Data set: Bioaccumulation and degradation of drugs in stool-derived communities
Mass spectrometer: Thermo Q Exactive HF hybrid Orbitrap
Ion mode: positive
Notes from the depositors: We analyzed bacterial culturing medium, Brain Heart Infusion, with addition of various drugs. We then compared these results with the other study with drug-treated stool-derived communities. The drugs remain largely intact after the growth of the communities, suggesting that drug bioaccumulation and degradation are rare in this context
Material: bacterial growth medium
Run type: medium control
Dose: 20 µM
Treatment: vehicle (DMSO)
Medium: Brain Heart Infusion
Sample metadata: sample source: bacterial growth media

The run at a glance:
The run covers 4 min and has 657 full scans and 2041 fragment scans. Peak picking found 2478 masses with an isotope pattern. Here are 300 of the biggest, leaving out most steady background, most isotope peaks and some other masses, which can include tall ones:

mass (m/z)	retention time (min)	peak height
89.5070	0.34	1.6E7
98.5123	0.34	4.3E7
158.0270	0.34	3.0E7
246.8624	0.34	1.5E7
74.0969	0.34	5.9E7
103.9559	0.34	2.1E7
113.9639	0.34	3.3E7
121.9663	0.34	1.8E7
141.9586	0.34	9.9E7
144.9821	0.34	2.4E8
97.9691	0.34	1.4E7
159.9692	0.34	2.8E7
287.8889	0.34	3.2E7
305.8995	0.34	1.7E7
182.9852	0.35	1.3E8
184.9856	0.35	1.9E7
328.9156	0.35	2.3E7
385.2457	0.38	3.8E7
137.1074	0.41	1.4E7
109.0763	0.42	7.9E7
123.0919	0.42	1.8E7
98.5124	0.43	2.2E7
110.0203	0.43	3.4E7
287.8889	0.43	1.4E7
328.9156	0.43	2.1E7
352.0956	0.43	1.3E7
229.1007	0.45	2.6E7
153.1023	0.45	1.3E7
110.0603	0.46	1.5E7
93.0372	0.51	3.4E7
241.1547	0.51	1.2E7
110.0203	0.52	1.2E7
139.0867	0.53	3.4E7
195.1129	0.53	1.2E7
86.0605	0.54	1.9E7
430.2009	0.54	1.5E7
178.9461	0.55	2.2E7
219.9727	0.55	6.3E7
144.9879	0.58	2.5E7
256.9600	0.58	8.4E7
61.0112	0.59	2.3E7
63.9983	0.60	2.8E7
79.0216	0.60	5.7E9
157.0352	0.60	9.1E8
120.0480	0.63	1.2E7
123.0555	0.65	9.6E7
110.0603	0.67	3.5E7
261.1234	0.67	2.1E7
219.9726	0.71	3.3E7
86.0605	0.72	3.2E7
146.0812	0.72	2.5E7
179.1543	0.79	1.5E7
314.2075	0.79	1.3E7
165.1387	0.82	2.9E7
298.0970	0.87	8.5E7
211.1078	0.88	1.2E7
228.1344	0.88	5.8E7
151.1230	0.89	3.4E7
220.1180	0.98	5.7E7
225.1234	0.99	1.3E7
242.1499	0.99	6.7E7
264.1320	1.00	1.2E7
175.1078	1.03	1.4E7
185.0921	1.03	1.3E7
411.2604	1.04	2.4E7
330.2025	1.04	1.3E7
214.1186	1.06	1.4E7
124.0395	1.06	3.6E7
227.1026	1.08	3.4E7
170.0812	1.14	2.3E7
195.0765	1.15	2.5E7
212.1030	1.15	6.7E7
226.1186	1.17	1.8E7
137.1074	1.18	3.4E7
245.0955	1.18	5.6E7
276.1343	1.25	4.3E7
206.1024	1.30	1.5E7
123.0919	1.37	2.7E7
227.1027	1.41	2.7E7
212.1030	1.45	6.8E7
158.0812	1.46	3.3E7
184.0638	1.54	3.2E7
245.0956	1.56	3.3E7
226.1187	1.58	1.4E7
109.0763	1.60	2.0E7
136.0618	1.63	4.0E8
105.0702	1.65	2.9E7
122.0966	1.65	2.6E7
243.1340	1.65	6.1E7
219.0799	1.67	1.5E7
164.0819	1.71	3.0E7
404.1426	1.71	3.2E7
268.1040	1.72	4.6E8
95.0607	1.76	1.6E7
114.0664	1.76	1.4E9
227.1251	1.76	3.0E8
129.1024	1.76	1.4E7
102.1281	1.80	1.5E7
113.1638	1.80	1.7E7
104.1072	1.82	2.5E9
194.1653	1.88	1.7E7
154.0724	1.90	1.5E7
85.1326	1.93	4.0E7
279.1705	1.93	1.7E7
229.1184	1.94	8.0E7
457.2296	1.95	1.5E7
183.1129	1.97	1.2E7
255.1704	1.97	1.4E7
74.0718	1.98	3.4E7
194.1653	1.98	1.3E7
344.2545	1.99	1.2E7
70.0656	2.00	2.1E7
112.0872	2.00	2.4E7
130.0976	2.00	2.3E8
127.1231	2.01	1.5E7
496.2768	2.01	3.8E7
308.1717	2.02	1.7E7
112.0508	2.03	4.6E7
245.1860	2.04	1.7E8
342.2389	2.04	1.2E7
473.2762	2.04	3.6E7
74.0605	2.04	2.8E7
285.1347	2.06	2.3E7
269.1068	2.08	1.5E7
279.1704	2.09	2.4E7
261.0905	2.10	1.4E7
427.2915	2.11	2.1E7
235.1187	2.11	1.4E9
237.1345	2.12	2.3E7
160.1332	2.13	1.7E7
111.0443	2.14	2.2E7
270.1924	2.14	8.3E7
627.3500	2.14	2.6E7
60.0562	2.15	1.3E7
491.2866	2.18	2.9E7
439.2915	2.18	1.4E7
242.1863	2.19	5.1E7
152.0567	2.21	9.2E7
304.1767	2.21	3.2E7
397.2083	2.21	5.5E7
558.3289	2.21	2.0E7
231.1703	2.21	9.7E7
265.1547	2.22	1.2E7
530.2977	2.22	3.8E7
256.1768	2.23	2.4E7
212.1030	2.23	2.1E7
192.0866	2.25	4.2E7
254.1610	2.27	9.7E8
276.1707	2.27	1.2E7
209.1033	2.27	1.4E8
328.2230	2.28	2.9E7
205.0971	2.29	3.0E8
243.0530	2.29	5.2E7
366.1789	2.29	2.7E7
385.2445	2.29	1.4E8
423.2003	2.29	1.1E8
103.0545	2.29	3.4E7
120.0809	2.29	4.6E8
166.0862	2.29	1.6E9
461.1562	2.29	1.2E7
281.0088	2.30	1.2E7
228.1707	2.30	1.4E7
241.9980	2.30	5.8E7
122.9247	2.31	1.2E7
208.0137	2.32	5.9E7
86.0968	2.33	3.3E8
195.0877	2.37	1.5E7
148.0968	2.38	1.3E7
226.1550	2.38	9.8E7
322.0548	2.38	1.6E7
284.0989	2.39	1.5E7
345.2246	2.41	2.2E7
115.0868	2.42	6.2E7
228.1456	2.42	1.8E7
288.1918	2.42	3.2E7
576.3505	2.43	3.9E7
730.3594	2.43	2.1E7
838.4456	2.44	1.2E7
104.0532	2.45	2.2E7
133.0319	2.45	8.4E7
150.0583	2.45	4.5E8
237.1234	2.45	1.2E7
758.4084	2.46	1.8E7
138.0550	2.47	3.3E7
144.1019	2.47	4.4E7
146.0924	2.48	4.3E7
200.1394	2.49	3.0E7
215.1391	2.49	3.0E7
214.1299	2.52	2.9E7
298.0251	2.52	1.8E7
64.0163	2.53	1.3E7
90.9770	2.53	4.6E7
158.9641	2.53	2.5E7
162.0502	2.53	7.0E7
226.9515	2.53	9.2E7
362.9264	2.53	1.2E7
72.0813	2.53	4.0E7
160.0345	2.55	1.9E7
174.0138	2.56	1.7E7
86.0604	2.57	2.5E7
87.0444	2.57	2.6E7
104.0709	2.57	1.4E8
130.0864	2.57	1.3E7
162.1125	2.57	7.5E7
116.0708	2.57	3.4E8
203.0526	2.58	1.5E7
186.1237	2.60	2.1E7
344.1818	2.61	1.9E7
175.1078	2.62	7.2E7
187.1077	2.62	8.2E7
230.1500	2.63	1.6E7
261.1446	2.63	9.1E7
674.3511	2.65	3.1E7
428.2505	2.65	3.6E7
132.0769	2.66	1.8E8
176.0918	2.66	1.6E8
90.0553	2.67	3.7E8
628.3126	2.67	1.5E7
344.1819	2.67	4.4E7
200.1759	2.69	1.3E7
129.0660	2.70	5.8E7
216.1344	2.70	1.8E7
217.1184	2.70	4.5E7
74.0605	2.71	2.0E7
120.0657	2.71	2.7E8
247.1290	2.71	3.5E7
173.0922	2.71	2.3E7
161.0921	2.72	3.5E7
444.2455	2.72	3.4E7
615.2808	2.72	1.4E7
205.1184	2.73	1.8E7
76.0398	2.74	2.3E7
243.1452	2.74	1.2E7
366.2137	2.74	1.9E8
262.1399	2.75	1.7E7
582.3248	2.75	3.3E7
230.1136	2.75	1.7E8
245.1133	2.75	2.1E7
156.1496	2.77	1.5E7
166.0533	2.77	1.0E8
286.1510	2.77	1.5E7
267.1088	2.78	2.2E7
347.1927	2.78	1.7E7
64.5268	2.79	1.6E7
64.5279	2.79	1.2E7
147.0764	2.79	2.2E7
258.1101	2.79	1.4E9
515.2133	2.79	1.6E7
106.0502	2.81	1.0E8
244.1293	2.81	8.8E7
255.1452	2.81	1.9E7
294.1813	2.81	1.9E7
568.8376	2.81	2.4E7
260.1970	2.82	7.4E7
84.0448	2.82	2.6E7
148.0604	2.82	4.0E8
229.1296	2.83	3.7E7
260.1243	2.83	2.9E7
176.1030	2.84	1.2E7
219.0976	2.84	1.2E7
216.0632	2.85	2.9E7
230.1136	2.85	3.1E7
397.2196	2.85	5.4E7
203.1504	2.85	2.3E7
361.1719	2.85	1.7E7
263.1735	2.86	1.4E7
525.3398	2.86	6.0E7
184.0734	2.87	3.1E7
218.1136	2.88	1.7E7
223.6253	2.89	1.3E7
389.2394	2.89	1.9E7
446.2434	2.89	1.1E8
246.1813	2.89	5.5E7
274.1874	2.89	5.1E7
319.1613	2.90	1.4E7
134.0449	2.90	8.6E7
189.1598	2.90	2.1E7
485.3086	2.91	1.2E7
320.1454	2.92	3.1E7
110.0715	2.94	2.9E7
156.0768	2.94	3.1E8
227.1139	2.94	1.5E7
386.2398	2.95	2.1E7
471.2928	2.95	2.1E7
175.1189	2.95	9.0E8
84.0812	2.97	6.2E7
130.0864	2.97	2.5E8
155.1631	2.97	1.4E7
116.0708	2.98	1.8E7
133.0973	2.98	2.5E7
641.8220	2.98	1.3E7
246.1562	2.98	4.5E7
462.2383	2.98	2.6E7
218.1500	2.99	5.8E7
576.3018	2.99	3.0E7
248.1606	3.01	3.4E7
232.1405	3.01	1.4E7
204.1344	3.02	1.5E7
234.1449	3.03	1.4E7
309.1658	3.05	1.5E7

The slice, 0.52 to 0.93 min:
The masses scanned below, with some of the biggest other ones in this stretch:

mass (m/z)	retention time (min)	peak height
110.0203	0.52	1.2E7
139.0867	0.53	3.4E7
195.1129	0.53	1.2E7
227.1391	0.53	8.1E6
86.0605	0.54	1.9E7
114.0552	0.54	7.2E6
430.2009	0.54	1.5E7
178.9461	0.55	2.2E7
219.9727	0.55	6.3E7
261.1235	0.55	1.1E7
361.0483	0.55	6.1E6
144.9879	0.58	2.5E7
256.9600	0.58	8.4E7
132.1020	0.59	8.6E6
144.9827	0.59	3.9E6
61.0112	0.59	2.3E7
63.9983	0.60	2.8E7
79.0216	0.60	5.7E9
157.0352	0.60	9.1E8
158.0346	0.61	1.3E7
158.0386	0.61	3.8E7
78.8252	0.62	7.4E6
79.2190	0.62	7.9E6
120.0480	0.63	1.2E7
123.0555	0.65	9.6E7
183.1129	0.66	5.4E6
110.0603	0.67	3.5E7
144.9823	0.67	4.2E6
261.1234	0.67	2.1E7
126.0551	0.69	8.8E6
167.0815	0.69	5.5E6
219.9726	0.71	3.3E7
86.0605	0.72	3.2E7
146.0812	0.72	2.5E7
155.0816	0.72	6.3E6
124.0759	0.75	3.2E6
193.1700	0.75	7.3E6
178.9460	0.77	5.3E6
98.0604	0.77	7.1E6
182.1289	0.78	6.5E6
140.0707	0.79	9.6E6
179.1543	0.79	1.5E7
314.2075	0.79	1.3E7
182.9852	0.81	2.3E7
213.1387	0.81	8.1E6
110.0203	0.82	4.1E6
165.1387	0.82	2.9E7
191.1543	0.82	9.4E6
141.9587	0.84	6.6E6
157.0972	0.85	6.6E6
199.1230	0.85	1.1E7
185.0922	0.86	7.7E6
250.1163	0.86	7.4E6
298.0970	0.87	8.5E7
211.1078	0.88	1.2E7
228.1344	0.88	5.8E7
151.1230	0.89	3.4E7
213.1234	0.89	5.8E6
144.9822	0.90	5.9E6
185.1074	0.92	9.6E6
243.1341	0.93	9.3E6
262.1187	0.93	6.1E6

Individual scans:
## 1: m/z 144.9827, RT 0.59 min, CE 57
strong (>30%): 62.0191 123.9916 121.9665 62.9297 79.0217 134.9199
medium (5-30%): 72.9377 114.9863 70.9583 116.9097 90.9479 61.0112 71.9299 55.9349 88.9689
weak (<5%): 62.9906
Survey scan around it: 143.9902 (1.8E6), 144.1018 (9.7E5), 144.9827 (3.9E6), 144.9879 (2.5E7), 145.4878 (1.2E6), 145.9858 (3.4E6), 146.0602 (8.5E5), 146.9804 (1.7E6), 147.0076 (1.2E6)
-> Reads as inorganic or metal-containing ion. This scan alone may not settle the call. The spectrum may be mixed.

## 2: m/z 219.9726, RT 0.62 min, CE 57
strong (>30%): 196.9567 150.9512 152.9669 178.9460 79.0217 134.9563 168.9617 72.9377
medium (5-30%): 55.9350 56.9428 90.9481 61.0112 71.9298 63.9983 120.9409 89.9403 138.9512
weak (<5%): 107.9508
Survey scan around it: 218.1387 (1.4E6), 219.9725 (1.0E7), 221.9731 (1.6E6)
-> Reads as inorganic or metal-containing ion.

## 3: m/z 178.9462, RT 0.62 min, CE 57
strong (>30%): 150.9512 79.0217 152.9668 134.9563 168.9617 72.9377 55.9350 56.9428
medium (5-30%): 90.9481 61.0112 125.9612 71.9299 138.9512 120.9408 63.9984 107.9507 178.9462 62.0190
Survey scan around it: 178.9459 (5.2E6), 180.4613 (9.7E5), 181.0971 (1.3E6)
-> Reads as inorganic or metal-containing ion.

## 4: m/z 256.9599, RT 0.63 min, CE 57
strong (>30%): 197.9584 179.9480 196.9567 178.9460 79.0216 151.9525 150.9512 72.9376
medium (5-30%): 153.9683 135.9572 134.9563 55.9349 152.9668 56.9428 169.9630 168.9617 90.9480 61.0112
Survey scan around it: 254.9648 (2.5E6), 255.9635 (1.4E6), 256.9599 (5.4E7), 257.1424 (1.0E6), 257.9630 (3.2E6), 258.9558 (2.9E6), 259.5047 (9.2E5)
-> Reads as inorganic or metal-containing ion.

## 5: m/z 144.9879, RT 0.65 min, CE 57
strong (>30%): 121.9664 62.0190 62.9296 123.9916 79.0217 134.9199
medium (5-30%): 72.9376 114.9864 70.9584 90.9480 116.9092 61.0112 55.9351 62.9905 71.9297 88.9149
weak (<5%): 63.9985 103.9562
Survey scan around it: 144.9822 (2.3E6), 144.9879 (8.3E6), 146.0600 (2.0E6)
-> Reads as inorganic or metal-containing ion.

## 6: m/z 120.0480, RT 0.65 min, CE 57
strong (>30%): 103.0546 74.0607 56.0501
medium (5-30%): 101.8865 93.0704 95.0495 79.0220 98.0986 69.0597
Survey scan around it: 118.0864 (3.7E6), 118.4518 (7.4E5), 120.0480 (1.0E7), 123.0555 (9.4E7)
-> Ion formula probably C4H10NOS+. This ion alone may not settle the call.

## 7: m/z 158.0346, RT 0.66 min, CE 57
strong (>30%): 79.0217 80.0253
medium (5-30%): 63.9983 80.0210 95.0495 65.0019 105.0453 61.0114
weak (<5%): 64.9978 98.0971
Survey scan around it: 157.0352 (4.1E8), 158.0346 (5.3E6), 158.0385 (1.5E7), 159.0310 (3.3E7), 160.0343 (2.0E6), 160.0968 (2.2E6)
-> Fragments with one fitting formula: 105.0453 C6H5N2+, 95.0495 C6H7O+. The spectrum may be mixed.

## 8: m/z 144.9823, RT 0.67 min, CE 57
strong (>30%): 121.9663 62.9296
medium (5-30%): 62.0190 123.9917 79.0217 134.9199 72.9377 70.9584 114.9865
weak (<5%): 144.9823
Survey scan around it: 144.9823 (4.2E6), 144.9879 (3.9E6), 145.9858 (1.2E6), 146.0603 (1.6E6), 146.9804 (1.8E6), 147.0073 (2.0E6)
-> Reads as inorganic or metal-containing ion.

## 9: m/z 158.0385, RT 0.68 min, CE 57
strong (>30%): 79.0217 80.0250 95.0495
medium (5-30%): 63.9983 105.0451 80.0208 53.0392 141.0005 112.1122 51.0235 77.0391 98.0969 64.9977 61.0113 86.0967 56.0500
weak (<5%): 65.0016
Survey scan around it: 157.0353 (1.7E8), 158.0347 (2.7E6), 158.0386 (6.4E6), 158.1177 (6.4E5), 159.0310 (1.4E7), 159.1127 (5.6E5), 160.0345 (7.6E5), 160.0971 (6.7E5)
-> Composition C4H13O2S2+; not identified further. The selected precursor is its M+1 isotope peak.

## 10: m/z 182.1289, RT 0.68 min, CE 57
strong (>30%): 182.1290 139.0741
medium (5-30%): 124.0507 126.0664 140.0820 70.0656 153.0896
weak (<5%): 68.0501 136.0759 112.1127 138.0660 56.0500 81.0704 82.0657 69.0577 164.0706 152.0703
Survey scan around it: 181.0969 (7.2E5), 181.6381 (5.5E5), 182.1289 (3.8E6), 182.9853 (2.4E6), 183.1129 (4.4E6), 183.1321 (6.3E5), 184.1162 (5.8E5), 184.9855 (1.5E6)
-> Ion C9H16N3O+, likely [M+H]+ of C9H15N3O; structure open.
Fragment ions: 182.1290 = C9H16N3O+ precursor; 153.0896 = C7H11N3O+•; 140.0820 = C6H10N3O+; 139.0741 = C6H9N3O+•; 138.0660 = C6H8N3O+; 136.0759 = C8H10NO+; 126.0664 = C5H8N3O+; 124.0507 = C5H6N3O+; 112.1127 = C7H14N+; 82.0657 = C5H8N+; 81.0704 = C6H9+; 70.0656 = C4H8N+; 68.0501 = C4H6N+; 56.0500 = C3H6N+

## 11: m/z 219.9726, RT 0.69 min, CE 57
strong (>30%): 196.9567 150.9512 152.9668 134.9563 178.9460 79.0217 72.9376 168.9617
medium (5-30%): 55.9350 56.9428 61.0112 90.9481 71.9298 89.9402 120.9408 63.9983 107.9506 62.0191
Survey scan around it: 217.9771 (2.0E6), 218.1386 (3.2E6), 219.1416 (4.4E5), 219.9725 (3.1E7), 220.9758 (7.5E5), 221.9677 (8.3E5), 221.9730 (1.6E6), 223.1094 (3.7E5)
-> Reads as inorganic or metal-containing ion.

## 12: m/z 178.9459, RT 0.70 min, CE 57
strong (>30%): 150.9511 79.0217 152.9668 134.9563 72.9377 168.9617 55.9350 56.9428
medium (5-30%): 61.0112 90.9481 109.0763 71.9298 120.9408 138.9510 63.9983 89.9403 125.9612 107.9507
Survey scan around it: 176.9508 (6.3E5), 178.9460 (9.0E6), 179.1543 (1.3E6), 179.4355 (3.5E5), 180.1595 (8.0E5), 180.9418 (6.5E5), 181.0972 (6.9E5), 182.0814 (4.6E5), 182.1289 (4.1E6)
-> Reads as inorganic or metal-containing ion.

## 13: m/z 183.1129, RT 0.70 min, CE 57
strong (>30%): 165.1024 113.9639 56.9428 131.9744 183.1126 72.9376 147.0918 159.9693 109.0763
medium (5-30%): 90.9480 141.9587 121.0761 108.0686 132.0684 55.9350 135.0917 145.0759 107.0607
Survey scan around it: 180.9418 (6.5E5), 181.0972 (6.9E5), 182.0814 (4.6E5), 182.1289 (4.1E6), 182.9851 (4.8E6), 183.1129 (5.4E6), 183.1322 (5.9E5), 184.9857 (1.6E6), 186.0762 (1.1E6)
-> Composition C9H15N2O2+; not identified further. Some main peaks are unassigned, so the spectrum may be mixed.

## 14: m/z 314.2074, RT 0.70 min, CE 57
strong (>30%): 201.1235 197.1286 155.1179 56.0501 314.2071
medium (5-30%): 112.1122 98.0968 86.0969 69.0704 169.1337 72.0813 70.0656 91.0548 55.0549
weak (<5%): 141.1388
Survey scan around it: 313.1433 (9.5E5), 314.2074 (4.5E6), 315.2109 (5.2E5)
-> Ion C15H28N3O4+, likely [M+H]+ of C15H27N3O4; structure open.
Fragment ions: 314.2071 = C15H28N3O4+ precursor; 201.1235 = C9H17N2O3+; 197.1286 = C10H17N2O2+; 169.1337 = C9H17N2O+; 155.1179 = C8H15N2O+; 141.1388 = C8H17N2+; 112.1122 = C7H14N+; 98.0968 = C6H12N+; 91.0548 = C7H7+; 86.0969 = C5H12N+; 72.0813 = C4H10N+; 70.0656 = C4H8N+; 69.0704 = C5H9+; 56.0501 = C3H6N+; 55.0549 = C4H7+

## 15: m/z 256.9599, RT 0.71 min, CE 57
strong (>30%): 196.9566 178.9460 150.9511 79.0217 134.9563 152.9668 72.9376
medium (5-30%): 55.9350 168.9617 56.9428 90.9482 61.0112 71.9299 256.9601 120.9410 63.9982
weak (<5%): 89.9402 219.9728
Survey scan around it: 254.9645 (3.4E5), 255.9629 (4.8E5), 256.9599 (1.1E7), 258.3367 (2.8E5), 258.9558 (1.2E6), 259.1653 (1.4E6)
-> Reads as inorganic or metal-containing ion.

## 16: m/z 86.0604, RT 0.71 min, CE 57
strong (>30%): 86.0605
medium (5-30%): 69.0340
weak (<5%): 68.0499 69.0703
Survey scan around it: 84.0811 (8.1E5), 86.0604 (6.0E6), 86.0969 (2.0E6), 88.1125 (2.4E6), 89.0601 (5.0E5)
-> [M+H]+ of C4H7NO; a weak lead is 2-Pyrrolidinone, OC1=NCCC1 or something close to it.
Fragment ions: 86.0605 = C4H8NO+ precursor; 69.0340 = C4H5O+; 68.0499 = C4H6N+
Ranked candidates: 2-Pyrrolidinone, OC1=NCCC1 as [M+H]+: 44%; gamma-Aminobutyric acid, NCCCC(=O)O as [M+H-H2O]+: 5%; other: 51%

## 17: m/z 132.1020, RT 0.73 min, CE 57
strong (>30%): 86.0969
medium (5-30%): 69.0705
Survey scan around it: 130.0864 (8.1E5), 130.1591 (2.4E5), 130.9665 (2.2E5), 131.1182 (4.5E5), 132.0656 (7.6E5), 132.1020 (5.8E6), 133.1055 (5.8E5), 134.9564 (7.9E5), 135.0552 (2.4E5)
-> [M+H]+ of C6H13NO2; a weak lead is Isoleucine, CCC(C)C(N)C(=O)O or something close to it. Likely class: Carboxylic acids and derivatives.
Fragment ions: 86.0969 = C5H12N+; 69.0705 = C5H9+

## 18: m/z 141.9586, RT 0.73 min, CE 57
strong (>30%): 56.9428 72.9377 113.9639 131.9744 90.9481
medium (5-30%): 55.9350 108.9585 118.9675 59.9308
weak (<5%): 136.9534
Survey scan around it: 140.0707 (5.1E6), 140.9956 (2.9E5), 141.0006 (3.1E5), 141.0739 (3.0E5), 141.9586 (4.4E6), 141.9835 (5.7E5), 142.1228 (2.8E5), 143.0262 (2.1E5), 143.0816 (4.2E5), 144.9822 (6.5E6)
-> Reads as inorganic or metal-containing ion.

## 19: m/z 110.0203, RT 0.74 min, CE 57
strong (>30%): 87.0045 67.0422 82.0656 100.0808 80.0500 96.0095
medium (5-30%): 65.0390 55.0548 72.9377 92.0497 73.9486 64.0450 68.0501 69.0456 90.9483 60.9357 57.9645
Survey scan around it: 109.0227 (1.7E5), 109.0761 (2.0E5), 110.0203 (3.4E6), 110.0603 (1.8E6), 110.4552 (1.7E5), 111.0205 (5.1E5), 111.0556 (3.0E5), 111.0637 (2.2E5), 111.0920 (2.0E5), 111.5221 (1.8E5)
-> Reads as inorganic or metal-containing ion. This scan alone may not settle the call.

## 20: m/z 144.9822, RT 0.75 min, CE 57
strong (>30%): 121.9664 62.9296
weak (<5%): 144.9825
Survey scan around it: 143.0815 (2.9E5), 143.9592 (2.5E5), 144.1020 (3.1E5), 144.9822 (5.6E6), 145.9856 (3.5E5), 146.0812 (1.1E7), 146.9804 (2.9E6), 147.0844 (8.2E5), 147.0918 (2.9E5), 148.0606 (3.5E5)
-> Reads as inorganic or metal-containing ion.

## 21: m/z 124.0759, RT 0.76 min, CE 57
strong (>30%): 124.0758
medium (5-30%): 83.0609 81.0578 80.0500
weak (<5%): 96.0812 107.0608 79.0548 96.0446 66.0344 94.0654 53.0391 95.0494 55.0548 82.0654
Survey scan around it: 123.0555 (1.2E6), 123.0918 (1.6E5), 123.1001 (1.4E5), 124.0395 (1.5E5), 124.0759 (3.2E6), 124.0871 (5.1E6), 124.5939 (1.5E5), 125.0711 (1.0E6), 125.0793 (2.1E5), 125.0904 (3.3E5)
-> Ion C7H10NO+, likely [M+H]+ of C7H9NO; structure open. Likely class: Pyridines and derivatives. The spectrum may be mixed.
Fragment ions: 124.0758 = C7H10NO+ precursor; 96.0812 = C6H10N+; 96.0446 = C5H6NO+; 95.0494 = C6H7O+; 94.0654 = C6H8N+; 82.0654 = C5H8N+; 80.0500 = C5H6N+; 79.0548 = C6H7+; 66.0344 = C4H4N+; 55.0548 = C4H7+; 53.0391 = C4H5+

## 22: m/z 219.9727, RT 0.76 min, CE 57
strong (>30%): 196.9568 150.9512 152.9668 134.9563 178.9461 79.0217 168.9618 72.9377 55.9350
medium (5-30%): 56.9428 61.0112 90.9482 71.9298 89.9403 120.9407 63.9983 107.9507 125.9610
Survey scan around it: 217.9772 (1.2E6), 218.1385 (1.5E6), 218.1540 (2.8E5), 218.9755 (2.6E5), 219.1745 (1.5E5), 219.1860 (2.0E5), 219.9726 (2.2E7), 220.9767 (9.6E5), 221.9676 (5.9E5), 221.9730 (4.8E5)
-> Reads as inorganic or metal-containing ion.

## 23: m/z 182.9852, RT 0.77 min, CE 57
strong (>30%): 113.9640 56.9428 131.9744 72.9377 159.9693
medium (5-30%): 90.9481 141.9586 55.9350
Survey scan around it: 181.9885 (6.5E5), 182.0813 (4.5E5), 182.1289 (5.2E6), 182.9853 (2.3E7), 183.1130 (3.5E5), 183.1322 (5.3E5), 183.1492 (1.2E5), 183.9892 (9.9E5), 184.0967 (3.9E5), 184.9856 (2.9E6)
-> Reads as inorganic or metal-containing ion.

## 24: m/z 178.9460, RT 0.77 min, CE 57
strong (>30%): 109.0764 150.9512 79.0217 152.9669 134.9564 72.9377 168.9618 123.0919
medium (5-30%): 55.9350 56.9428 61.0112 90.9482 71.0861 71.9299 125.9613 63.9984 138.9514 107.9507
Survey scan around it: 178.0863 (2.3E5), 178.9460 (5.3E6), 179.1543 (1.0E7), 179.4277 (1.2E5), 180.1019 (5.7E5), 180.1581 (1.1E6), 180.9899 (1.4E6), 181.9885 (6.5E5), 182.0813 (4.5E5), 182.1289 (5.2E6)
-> Probably not a sample metabolite as such: iron adduct ion, FeC3H7O3S+. The spectrum may be mixed.

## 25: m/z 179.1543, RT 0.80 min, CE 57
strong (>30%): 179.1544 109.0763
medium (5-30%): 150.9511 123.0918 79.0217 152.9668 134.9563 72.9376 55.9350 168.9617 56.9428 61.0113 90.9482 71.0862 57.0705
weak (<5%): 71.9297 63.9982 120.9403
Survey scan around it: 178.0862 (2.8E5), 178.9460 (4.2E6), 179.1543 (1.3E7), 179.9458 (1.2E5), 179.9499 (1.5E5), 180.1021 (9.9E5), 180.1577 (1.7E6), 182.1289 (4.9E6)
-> Ion formula probably C11H19N2+.

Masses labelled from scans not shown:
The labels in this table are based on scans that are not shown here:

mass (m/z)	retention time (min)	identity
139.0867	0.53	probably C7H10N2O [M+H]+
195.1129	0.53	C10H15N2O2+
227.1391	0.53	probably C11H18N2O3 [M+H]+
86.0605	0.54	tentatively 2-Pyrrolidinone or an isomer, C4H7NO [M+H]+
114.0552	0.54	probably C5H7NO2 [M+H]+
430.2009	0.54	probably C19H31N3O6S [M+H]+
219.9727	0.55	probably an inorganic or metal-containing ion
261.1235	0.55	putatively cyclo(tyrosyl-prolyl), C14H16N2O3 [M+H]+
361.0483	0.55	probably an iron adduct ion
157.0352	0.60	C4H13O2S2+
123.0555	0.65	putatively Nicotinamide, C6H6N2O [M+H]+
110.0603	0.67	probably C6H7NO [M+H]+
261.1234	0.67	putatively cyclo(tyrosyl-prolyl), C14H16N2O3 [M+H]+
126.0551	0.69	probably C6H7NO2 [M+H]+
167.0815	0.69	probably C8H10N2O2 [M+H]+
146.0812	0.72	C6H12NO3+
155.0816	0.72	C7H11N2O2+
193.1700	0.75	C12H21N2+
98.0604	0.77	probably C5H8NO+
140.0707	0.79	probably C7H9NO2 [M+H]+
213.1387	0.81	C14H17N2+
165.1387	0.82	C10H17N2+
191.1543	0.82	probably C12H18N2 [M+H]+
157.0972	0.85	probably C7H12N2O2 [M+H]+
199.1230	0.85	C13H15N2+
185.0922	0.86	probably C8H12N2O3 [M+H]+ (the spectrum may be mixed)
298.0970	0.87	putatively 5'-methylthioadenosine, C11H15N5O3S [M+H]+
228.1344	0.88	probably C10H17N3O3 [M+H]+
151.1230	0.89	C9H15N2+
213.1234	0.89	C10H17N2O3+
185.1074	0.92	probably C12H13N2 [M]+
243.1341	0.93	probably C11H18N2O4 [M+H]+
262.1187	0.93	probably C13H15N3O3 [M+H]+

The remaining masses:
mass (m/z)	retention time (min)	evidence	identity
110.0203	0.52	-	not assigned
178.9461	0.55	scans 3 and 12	probably an inorganic or metal-containing ion
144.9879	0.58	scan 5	probably an inorganic or metal-containing ion
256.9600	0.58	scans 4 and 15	probably an inorganic or metal-containing ion
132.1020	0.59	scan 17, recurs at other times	tentatively Isoleucine or an isomer, C6H13NO2 [M+H]+ (perhaps background, or a peak's tail)
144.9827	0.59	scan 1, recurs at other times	probably an inorganic or metal-containing ion (perhaps background, or a peak's tail)
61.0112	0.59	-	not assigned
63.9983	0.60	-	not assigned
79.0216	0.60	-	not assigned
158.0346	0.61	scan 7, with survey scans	probably an isotope peak of 157.0352
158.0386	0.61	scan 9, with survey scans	probably an isotope peak of 157.0352
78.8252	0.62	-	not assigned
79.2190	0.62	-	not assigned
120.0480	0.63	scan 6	tentatively C4H10NOS+
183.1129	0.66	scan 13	probably C9H15N2O2+ (the spectrum may be mixed)
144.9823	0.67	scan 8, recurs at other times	probably an inorganic or metal-containing ion (perhaps background, or a peak's tail)
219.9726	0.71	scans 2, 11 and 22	probably an inorganic or metal-containing ion
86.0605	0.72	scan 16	tentatively 2-Pyrrolidinone or an isomer, C4H7NO [M+H]+
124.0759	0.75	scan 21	probably C7H9NO [M+H]+ (the spectrum may be mixed)
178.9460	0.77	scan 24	probably an iron adduct ion
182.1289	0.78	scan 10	probably C9H15N3O [M+H]+
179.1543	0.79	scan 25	tentatively C11H19N2+
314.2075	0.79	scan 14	probably C15H27N3O4 [M+H]+
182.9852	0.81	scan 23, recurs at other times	probably an inorganic or metal-containing ion (perhaps background, or a peak's tail)
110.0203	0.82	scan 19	probably an inorganic or metal-containing ion
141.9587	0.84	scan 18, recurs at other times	probably an inorganic or metal-containing ion (perhaps background, or a peak's tail)
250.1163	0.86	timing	probably [M+Na]+ of the molecule that gives 228.1344 (C10H17N3O3)
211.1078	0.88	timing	probably [M+H-NH3]+ of the molecule that gives 228.1344 (C10H17N3O3)
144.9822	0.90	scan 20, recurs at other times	probably an inorganic or metal-containing ion (perhaps background, or a peak's tail)

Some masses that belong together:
- At 0.88 min, 3 masses probably come from one molecule, C10H17N3O3: 228.1344 [M+H]+, 250.1163 [M+Na]+ and 211.1078 [M+H-NH3]+.